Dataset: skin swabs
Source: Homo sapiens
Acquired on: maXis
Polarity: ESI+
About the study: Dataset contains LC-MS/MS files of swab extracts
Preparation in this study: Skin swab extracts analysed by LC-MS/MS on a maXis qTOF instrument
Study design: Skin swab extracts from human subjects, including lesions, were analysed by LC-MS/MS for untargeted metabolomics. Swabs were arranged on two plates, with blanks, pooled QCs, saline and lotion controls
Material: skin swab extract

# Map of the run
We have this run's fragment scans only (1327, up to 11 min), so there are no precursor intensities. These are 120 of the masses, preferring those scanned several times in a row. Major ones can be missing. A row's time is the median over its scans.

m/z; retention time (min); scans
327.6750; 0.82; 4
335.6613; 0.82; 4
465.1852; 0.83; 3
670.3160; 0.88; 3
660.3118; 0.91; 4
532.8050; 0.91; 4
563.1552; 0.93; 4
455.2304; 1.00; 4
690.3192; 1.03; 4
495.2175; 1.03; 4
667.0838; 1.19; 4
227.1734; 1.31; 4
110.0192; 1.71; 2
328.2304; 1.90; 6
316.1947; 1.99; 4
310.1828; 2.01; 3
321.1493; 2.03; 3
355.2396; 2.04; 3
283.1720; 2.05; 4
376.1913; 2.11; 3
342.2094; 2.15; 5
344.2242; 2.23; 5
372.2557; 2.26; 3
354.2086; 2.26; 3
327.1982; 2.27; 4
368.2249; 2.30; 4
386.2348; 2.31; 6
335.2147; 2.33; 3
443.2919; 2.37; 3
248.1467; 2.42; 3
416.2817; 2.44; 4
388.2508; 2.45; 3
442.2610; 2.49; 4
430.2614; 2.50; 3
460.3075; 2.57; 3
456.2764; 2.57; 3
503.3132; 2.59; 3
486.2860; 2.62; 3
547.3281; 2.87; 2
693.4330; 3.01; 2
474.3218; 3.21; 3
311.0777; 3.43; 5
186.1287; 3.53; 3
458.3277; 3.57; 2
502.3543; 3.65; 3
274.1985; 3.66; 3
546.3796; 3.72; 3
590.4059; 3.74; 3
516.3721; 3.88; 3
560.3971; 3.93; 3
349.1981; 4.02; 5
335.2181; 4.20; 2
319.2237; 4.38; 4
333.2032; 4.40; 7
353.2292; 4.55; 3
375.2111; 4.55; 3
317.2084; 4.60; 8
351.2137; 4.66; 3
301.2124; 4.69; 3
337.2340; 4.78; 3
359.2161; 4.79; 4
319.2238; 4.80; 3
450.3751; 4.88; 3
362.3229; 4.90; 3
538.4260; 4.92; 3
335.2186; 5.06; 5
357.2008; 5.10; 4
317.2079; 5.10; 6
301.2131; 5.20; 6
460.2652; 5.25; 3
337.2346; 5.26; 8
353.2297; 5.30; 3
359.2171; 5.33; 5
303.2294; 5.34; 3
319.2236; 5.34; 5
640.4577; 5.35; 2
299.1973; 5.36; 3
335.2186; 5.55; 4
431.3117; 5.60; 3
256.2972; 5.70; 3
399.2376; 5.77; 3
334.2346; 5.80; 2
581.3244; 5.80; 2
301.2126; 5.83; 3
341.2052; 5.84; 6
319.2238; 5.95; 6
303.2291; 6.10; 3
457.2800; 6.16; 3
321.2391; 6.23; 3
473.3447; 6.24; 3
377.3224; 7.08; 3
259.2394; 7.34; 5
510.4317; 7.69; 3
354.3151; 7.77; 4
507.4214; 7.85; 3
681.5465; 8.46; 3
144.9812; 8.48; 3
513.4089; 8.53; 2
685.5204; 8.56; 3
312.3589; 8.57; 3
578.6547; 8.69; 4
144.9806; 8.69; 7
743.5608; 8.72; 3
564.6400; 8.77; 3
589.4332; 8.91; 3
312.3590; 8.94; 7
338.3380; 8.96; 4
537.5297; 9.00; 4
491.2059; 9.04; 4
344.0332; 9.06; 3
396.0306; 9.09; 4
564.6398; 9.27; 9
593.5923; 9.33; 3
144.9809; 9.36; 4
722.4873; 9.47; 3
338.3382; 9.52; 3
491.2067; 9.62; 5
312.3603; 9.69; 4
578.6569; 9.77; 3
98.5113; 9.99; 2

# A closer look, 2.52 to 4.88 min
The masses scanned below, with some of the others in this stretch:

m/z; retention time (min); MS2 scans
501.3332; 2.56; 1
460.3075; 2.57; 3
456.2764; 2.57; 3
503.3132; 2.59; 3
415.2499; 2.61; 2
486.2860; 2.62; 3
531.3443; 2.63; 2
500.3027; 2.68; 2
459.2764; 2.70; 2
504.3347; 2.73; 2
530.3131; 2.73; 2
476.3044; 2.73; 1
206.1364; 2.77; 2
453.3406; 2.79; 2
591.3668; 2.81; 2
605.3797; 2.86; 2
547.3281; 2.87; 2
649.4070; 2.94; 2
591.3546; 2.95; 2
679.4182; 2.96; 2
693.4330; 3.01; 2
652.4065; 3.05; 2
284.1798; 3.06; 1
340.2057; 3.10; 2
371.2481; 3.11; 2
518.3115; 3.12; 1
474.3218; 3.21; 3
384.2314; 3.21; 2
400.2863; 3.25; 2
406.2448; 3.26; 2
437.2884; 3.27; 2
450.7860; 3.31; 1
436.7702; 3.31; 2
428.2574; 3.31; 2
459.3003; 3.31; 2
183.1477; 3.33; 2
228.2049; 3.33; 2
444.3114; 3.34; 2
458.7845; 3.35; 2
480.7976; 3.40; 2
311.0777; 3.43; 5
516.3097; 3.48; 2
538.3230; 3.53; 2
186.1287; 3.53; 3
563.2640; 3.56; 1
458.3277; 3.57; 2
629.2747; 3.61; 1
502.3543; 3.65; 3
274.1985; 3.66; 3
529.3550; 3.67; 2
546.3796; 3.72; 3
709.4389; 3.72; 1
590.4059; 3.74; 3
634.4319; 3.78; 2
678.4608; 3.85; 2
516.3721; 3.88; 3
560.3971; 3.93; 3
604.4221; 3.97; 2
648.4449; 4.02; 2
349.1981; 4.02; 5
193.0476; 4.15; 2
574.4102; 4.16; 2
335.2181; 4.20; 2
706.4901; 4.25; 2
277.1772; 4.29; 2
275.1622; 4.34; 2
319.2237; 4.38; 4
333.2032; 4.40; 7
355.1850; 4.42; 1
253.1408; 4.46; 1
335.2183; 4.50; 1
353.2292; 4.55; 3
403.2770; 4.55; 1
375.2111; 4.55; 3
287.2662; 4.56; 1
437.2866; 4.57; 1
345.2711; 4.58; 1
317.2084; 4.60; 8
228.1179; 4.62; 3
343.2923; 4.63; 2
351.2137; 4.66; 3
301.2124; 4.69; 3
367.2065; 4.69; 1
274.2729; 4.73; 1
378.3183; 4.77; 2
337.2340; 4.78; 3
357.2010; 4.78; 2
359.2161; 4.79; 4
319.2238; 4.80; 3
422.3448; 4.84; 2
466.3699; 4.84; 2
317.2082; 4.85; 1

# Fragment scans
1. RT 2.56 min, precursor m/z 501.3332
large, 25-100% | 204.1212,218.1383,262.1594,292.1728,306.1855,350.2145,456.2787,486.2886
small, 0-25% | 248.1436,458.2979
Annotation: Precursor loses C2H7N to 456.2787.

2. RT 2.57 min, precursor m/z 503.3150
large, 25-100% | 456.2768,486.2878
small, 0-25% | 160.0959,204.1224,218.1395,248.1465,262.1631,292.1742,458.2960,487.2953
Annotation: Precursor loses NH3 to 486.2878, CH3NO to 458.2960. Candidate ion formulas, none certain: C25H47N2O6S+, score 0.45.

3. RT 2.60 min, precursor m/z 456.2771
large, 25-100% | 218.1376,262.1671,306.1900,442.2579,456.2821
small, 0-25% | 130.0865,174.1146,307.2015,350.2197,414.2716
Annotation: Best ion formula, uncertain: C20H42NO10+. Another ion of the same compound would help confirm this. Confidence 0.84.
Assigned peaks:
- m/z 130.0865 C6H12NO2+
- m/z 218.1376 C10H20NO4+
- m/z 262.1671 C12H24NO5+
- m/z 306.1900 C14H28NO6+
- m/z 350.2197 C16H32NO7+
- m/z 414.2716 C18H40NO9+
- m/z 456.2821 precursor

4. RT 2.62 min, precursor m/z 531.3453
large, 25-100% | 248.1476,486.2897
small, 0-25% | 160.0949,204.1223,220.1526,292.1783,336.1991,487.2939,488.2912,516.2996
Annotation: Precursor loses C2H7N to 486.2897. Candidate ion formulas, none certain: C27H51N2O6S+, score 0.15.

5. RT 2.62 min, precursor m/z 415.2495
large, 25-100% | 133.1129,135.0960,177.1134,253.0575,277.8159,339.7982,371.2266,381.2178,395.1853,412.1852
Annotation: Best ion formula, uncertain: C18H39O10+. This scan alone may not settle the call. Much of the strong signal is not assigned to this ion.

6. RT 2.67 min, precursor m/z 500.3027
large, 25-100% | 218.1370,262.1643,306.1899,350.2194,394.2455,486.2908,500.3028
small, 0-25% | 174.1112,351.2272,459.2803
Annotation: Best ion formula, uncertain: C22H46NO11+. Another ion of the same compound would help confirm this. Confidence 0.66.
Assigned peaks:
- m/z 174.1112 C8H16NO3+
- m/z 218.1370 C10H20NO4+
- m/z 262.1643 C12H24NO5+
- m/z 306.1899 C14H28NO6+
- m/z 350.2194 C16H32NO7+
- m/z 394.2455 C18H36NO8+
- m/z 459.2803 C20H43O11+
- m/z 486.2908 C21H44NO11+
- m/z 500.3028 precursor

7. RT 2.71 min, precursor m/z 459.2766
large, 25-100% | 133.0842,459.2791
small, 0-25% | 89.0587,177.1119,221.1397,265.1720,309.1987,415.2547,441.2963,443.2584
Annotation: [M+H]+ of C20H42O11, probably decaethylene glycol, OCCOCCOCCOCCOCCOCCOCCOCCOCCOCCO. Confidence 0.83. Likely class: Organooxygen compounds.
Assigned peaks:
- m/z 89.0587 C4H9O2+ (*CCOCCO)
- m/z 133.0842 C6H13O3+ (*CCOCCOCCO)
- m/z 177.1119 C8H17O4+ (*CCOCCOCCOCCO)
- m/z 221.1397 C10H21O5+ (*CCOCCOCCOCCOCCO)
- m/z 415.2547 C18H39O10+
- m/z 459.2791 precursor
Possible structures for C20H42O11 [M+H]+ (probability):
- decaethylene glycol, OCCOCCOCCOCCOCCOCCOCCOCCOCCOCCO (0.83)
- other (0.17)

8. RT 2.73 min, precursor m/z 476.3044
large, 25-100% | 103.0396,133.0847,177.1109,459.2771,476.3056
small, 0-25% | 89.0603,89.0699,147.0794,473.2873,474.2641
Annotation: Comes out with scan 7, and the two masses fit one molecule, C20H42O11, as [M+H]+ there and [M+NH4]+ here. [M+NH4]+ of C20H42O11, probably decaethylene glycol, OCCOCCOCCOCCOCCOCCOCCOCCOCCOCCO. Confidence 0.83.
Assigned peaks:
- m/z 89.0603 C4H9O2+ (*CCOCCO)
- m/z 103.0396 C4H7O3+
- m/z 133.0847 C6H13O3+ (*CCOCCOCCO)
- m/z 147.0794 C10H11O+
- m/z 177.1109 C8H17O4+ (*CCOCCOCCOCCO)
- m/z 459.2771 C20H43O11+
- m/z 476.3056 precursor
Possible structures for C20H42O11 [M+NH4]+ (probability):
- decaethylene glycol, OCCOCCOCCOCCOCCOCCOCCOCCOCCOCCO (0.83)
- other (0.17)

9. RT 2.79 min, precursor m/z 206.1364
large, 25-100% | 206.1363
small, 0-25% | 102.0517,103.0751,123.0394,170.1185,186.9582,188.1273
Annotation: Tentatively Dexpanthenol, CC(C)(CO)C(O)C(=O)NCCCO or a related isomer (C9H19NO4, [M+H]+). Confidence 0.66.
Assigned peaks:
- m/z 103.0751 C5H11O2+
- m/z 170.1185 C9H16NO2+
- m/z 188.1273 C9H18NO3+
- m/z 206.1363 precursor
Possible structures for C9H19NO4 [M+H]+ (probability):
- Dexpanthenol, CC(C)(CO)C(O)C(=O)NCCCO (0.17)
- other (0.83)

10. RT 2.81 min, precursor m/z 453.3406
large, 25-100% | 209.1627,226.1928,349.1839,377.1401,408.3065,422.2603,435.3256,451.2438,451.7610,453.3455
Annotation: The ion is C24H45N4O4+. This scan alone may not settle the call.

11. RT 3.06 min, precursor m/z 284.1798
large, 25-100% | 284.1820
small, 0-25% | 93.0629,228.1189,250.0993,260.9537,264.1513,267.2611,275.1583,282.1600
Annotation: Best ion formula, uncertain: C13H27NNaO4+. Another ion of the same compound would help confirm this.

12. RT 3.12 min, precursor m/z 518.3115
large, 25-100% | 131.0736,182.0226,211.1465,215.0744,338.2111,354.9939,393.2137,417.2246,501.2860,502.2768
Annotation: Precursor loses NH3 to 501.2860. Candidate ion formulas, none certain: C29H44NO7+, score 0.47.

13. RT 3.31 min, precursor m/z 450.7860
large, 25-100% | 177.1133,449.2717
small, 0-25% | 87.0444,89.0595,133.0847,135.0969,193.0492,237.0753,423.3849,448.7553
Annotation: Low-mass fragments fit 89.0595 C4H9O2+, 87.0444 C4H7O2+. Often a marker: 89.0595 (polyethylene glycol unit); isomers are possible.

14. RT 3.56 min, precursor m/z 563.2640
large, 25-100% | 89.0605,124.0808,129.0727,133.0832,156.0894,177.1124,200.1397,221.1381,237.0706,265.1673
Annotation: Best ion formula, uncertain: C26H43O13+. Another ion of the same compound would help confirm this. Much of the strong signal is not assigned to this ion.

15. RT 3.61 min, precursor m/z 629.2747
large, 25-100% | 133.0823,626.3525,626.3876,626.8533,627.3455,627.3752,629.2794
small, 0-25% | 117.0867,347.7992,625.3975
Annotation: Best ion formula, uncertain: C28H46NaO14+. Another ion of the same compound would help confirm this. Much of the strong signal is not assigned to this ion.

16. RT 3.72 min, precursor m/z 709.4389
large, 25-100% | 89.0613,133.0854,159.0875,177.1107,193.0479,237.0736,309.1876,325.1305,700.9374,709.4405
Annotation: Low-mass fragments fit 89.0613 C4H9O2+. Often a marker: 89.0613 (polyethylene glycol unit); isomers are possible.

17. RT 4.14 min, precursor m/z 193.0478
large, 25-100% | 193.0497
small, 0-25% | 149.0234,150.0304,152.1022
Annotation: The ion is C10H9O4+. Confidence 0.95.
Assigned peaks:
- m/z 149.0234 C8H5O3+
- m/z 193.0497 precursor

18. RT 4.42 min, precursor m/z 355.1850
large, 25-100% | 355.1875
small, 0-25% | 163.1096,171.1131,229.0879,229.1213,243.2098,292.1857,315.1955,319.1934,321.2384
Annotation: Best ion formula, uncertain: C20H28NaO4+. Another ion of the same compound would help confirm this. Confidence 0.89.
Assigned peaks:
- m/z 229.0879 C14H13O3+
- m/z 319.1934 C19H27O4+
- m/z 355.1875 precursor

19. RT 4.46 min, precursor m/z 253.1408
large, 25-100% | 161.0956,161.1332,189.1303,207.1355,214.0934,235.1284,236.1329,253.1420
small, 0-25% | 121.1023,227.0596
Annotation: Best ion formula, uncertain: C14H21O4+. This scan alone may not settle the call.

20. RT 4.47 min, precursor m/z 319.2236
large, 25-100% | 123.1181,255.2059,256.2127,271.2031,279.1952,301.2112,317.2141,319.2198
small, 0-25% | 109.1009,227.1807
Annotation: Best ion formula, uncertain: C20H31O3+. This scan alone may not settle the call.

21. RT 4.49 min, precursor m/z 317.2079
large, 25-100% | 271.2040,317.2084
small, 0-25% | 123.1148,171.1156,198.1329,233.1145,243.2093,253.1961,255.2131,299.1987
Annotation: C20H29O3+; most likely C20H28O3 as [M+H]+. No structure assigned. Confidence 0.77.
Assigned peaks:
- m/z 123.1148 C9H15+
- m/z 171.1156 C13H15+
- m/z 233.1145 C14H17O3+
- m/z 243.2093 C18H27+
- m/z 253.1961 C19H25+
- m/z 255.2131 C19H27+
- m/z 271.2040 C19H27O+
- m/z 299.1987 C20H27O2+
- m/z 317.2084 precursor

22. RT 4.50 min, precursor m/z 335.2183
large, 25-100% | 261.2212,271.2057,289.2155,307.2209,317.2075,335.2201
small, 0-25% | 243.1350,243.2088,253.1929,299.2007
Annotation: Best ion formula, uncertain: C20H31O4+. Confidence 0.81.
Assigned peaks:
- m/z 243.2088 C18H27+
- m/z 253.1929 C19H25+
- m/z 261.2212 C18H29O+
- m/z 271.2057 C19H27O+
- m/z 289.2155 C19H29O2+
- m/z 299.2007 C20H27O2+
- m/z 317.2075 C20H29O3+
- m/z 335.2201 precursor

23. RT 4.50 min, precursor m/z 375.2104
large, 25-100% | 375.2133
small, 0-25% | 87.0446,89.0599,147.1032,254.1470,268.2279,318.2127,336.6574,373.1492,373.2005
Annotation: Best ion formula, uncertain: C20H32NaO5+. Another ion of the same compound would help confirm this.

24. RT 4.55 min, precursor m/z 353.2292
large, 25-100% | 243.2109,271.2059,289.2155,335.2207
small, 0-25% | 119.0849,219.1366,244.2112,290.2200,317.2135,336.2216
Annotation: C20H33O5+; most likely C20H32O5 as [M+H]+. No structure assigned. Confidence 0.92.
Assigned peaks:
- m/z 119.0849 C9H11+
- m/z 219.1366 C14H19O2+
- m/z 243.2109 C18H27+
- m/z 271.2059 C19H27O+
- m/z 289.2155 C19H29O2+
- m/z 317.2135 C20H29O3+
- m/z 335.2207 C20H31O4+

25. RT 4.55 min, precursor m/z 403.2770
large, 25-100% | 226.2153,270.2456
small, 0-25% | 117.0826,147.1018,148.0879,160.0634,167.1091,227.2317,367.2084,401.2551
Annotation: Best ion formula, uncertain: C20H39N2O6+. This scan alone may not settle the call. Confidence 0.61.
Assigned peaks:
- m/z 147.1018 C7H15O3+
- m/z 226.2153 C14H28NO+
- m/z 270.2456 C16H32NO2+
Possible structures for C20H38N2O6 [M+H]+ (probability):
- CCCCCCCCCCCC(=O)N(CCO)CCN(CC(=O)O)CC(=O)O (0.15)
- CCCCCCCCCCCC(=O)NCCN(CCOCC(=O)O)CC(=O)O (0.04)
- other (0.81)

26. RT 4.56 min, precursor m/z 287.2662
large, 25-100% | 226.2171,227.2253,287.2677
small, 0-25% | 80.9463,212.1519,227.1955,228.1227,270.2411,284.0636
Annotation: Best ion formula, uncertain: C16H35N2O2+. This scan alone may not settle the call. Confidence 0.72.
Assigned peaks:
- m/z 226.2171 C14H28NO+
- m/z 270.2411 C16H32NO2+
- m/z 287.2677 precursor

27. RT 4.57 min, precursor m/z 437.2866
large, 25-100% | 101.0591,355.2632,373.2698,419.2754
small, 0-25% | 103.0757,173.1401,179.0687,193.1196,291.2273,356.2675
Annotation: Best ion formula, uncertain: C25H41O6+. This scan alone may not settle the call. Confidence 0.79.
Assigned peaks:
- m/z 101.0591 C5H9O2+
- m/z 103.0757 C5H11O2+
- m/z 179.0687 C10H11O3+
- m/z 355.2632 C24H35O2+
- m/z 373.2698 C24H37O3+
- m/z 419.2754 C25H39O5+
Possible structures for C25H40O6 [M+H]+ (probability):
- Lancifodilactone F, CC(C(=O)O)C1CCC2(C)C3CCC(C(C)(O)CO)C4(CCC(=O)O4)CC3CCC12C (0.11)
- other (0.89)

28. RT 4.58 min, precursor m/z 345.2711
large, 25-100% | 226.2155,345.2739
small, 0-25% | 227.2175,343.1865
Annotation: Tentatively CCCCCCCCCCCC(=O)NCCN(CCO)CC(=O)O or a related isomer (C18H36N2O4, [M+H]+). Confidence 0.69. Likely class: Carboxylic acids and derivatives.
Assigned peaks:
- m/z 226.2155 C14H28NO+
- m/z 345.2739 precursor

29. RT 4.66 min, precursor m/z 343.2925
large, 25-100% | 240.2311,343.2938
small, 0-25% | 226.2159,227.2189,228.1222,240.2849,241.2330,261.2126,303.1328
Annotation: The ion is C19H39N2O3+. Confidence 0.93. Likely class: Carboxylic acids and derivatives.
Assigned peaks:
- m/z 226.2159 C14H28NO+
- m/z 240.2311 C15H30NO+
- m/z 343.2938 precursor

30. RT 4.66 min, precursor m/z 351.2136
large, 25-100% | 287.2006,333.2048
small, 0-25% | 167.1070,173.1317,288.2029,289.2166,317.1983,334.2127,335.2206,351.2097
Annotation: Best ion formula, uncertain: C20H31O5+. Confidence 0.74.
Assigned peaks:
- m/z 167.1070 C10H15O2+
- m/z 173.1317 C13H17+
- m/z 287.2006 C19H27O2+
- m/z 289.2166 C19H29O2+
- m/z 333.2048 C20H29O4+

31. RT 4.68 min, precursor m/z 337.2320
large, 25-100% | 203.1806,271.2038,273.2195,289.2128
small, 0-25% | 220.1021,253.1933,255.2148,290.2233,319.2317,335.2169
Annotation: Best ion formula, uncertain: C20H31O4+. What was isolated is the M+2 isotope of that ion. Confidence 0.72.

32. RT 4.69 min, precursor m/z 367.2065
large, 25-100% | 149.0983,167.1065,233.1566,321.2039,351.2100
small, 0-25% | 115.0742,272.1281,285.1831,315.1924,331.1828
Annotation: Precursor loses 2 H2O to 331.1828, CH2O2 to 321.2039.

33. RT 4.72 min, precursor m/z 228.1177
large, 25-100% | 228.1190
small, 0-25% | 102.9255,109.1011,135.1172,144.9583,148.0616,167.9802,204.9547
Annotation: Best ion formula, uncertain: C9H19NNaO4+. Another ion of the same compound would help confirm this.

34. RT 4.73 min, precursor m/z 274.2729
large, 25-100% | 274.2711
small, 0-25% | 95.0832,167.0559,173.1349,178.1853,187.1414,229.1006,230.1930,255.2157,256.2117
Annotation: Best ion formula, uncertain: C16H36NO2+. This scan alone may not settle the call.

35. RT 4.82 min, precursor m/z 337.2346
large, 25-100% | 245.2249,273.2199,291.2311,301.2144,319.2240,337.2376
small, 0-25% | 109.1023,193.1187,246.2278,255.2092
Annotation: C20H33O4+; most likely C20H32O4 as [M+H]+. No structure assigned. Confidence 0.98.
Assigned peaks:
- m/z 109.1023 C8H13+
- m/z 245.2249 C18H29+
- m/z 255.2092 C19H27+
- m/z 273.2199 C19H29O+
- m/z 291.2311 C19H31O2+
- m/z 301.2144 C20H29O2+
- m/z 319.2240 C20H31O3+
- m/z 337.2376 precursor

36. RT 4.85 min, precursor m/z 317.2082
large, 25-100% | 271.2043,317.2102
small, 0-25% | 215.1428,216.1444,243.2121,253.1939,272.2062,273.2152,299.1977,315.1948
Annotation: Best ion formula, uncertain: C20H29O3+. Confidence 0.80.
Assigned peaks:
- m/z 215.1428 C15H19O+
- m/z 243.2121 C18H27+
- m/z 253.1939 C19H25+
- m/z 271.2043 C19H27O+
- m/z 299.1977 C20H27O2+
- m/z 317.2102 precursor

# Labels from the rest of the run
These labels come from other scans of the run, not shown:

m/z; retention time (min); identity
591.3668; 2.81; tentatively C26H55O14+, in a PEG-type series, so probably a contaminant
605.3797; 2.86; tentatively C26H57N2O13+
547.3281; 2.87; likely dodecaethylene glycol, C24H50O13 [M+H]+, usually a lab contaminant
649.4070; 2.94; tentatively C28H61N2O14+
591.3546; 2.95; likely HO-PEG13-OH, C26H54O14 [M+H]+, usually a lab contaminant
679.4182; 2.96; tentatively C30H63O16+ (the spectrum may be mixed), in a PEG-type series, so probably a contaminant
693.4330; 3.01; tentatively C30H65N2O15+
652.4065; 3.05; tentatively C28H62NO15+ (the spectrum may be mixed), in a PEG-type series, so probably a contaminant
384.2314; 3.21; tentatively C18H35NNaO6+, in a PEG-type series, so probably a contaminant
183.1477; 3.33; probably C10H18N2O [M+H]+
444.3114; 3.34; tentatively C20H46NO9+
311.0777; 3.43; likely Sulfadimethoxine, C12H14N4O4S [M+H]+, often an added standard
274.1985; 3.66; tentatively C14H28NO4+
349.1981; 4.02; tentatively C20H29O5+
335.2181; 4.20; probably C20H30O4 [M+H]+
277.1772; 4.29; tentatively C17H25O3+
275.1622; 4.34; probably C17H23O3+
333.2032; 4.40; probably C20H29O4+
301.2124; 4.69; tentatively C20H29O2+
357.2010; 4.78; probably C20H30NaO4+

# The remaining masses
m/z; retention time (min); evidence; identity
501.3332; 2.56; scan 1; unassigned
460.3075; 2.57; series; probably a PEG-type polymer or detergent, one of a series with steps of C2H4O
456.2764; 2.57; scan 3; tentatively C20H42NO10+, in a PEG-type series, so probably a contaminant
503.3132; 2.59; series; probably a PEG-type polymer or detergent, one of a series with steps of C2H4O
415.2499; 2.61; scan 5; tentatively C18H39O10+ (the spectrum may be mixed), in a PEG-type series, so probably a contaminant
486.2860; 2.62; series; probably a PEG-type polymer or detergent, one of a series with steps of C2H4O
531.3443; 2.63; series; probably a PEG-type polymer or detergent, one of a series with steps of C2H4O
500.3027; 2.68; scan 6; tentatively C22H46NO11+, in a PEG-type series, so probably a contaminant
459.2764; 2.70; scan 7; likely decaethylene glycol, C20H42O11 [M+H]+, usually a lab contaminant
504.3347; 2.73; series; probably a PEG-type polymer or detergent, one of a series with steps of C2H4O
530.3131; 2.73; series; probably a PEG-type polymer or detergent, one of a series with steps of C2H4O
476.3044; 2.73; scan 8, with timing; probably [M+NH4]+ of the molecule that gives 459.2764 (likely decaethylene glycol), usually a lab contaminant
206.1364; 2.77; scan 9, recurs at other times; tentatively Dexpanthenol or an isomer, C9H19NO4 [M+H]+ (perhaps background, or a peak's tail)
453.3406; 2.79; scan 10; probably C24H45N4O4+
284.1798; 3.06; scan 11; tentatively C13H27NNaO4+
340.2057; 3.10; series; probably a PEG-type polymer or detergent, one of a series with steps of C2H4O
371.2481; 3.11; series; probably a PEG-type polymer or detergent, one of a series with steps of C2H4O
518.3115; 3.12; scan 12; unassigned
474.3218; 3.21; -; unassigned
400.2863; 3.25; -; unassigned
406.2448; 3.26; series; probably a PEG-type polymer or detergent, one of a series with steps of C2H4O
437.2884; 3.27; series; probably a PEG-type polymer or detergent, one of a series with steps of C2H4O
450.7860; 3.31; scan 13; unassigned
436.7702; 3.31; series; probably a PEG-type polymer or detergent, one of a series with steps of C2H4O
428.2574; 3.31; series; probably a PEG-type polymer or detergent, one of a series with steps of C2H4O
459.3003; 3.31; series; probably a PEG-type polymer or detergent, one of a series with steps of C2H4O
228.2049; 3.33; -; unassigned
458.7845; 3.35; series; probably a PEG-type polymer or detergent, one of a series with steps of C2H4O
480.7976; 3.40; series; probably a PEG-type polymer or detergent, one of a series with steps of C2H4O
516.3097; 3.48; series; probably a PEG-type polymer or detergent, one of a series with steps of C2H4O
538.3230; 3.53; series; probably a PEG-type polymer or detergent, one of a series with steps of C2H4O
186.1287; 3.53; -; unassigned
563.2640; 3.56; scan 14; tentatively C26H43O13+ (the spectrum may be mixed)
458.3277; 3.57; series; probably a PEG-type polymer or detergent, one of a series with steps of C2H4O
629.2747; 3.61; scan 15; tentatively C28H46NaO14+ (the spectrum may be mixed)
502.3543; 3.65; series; probably a PEG-type polymer or detergent, one of a series with steps of C2H4O
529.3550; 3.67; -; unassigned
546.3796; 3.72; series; probably a PEG-type polymer or detergent, one of a series with steps of C2H4O
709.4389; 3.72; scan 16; unassigned
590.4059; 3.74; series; probably a PEG-type polymer or detergent, one of a series with steps of C2H4O
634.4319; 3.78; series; probably a PEG-type polymer or detergent, one of a series with steps of C2H4O
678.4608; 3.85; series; probably a PEG-type polymer or detergent, one of a series with steps of C2H4O
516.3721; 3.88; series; probably a PEG-type polymer or detergent, one of a series with steps of C2H4O
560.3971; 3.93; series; probably a PEG-type polymer or detergent, one of a series with steps of C2H4O
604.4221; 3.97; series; probably a PEG-type polymer or detergent, one of a series with steps of C2H4O
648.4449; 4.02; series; probably a PEG-type polymer or detergent, one of a series with steps of C2H4O
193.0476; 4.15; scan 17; C10H9O4+
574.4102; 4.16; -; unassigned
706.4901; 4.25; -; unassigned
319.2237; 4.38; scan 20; tentatively C20H31O3+
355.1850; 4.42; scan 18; tentatively C20H28NaO4+
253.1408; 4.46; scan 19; tentatively C14H21O4+
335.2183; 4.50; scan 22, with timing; probably [M+H-H2O]+ of the molecule that gives 353.2292 (C20H32O5)
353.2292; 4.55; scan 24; probably C20H32O5 [M+H]+
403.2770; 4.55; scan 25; tentatively C20H39N2O6+
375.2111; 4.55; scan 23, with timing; probably [M+Na]+ of the molecule that gives 353.2292 (C20H32O5)
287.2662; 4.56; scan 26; tentatively C16H35N2O2+
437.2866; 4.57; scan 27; tentatively C25H41O6+
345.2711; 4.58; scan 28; tentatively CCCCCCCCCCCC(=O)NCCN(CCO)CC(=O)O or an isomer, C18H36N2O4 [M+H]+, usually a lab contaminant
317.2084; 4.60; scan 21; probably C20H28O3 [M+H]+
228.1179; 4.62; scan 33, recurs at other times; tentatively C9H19NNaO4+ (perhaps background, or a peak's tail)
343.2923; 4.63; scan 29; C19H39N2O3+
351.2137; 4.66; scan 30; tentatively C20H31O5+
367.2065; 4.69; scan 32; unassigned
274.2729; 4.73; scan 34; tentatively C16H36NO2+
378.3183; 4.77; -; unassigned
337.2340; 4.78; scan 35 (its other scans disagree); probably C20H32O4 [M+H]+
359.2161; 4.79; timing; probably [M+Na]+ of the molecule that gives 337.2340 (C20H32O4)
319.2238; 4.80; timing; probably [M+H-H2O]+ of the molecule that gives 337.2340 (C20H32O4)
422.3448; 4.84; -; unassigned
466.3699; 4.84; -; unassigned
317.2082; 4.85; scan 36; tentatively C20H29O3+

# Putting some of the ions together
- At 2.70 min, 2 masses probably come from one molecule, likely decaethylene glycol (C20H42O11), usually a lab contaminant: 459.2764 [M+H]+ and 476.3044 [M+NH4]+.
- At 4.55 min, 3 masses probably come from one molecule, C20H32O5: 353.2292 [M+H]+, 375.2111 [M+Na]+ and 335.2183 [M+H-H2O]+.
- At 4.78 min, 3 masses probably come from one molecule, C20H32O4: 337.2340 [M+H]+, 359.2161 [M+Na]+ and 319.2238 [M+H-H2O]+.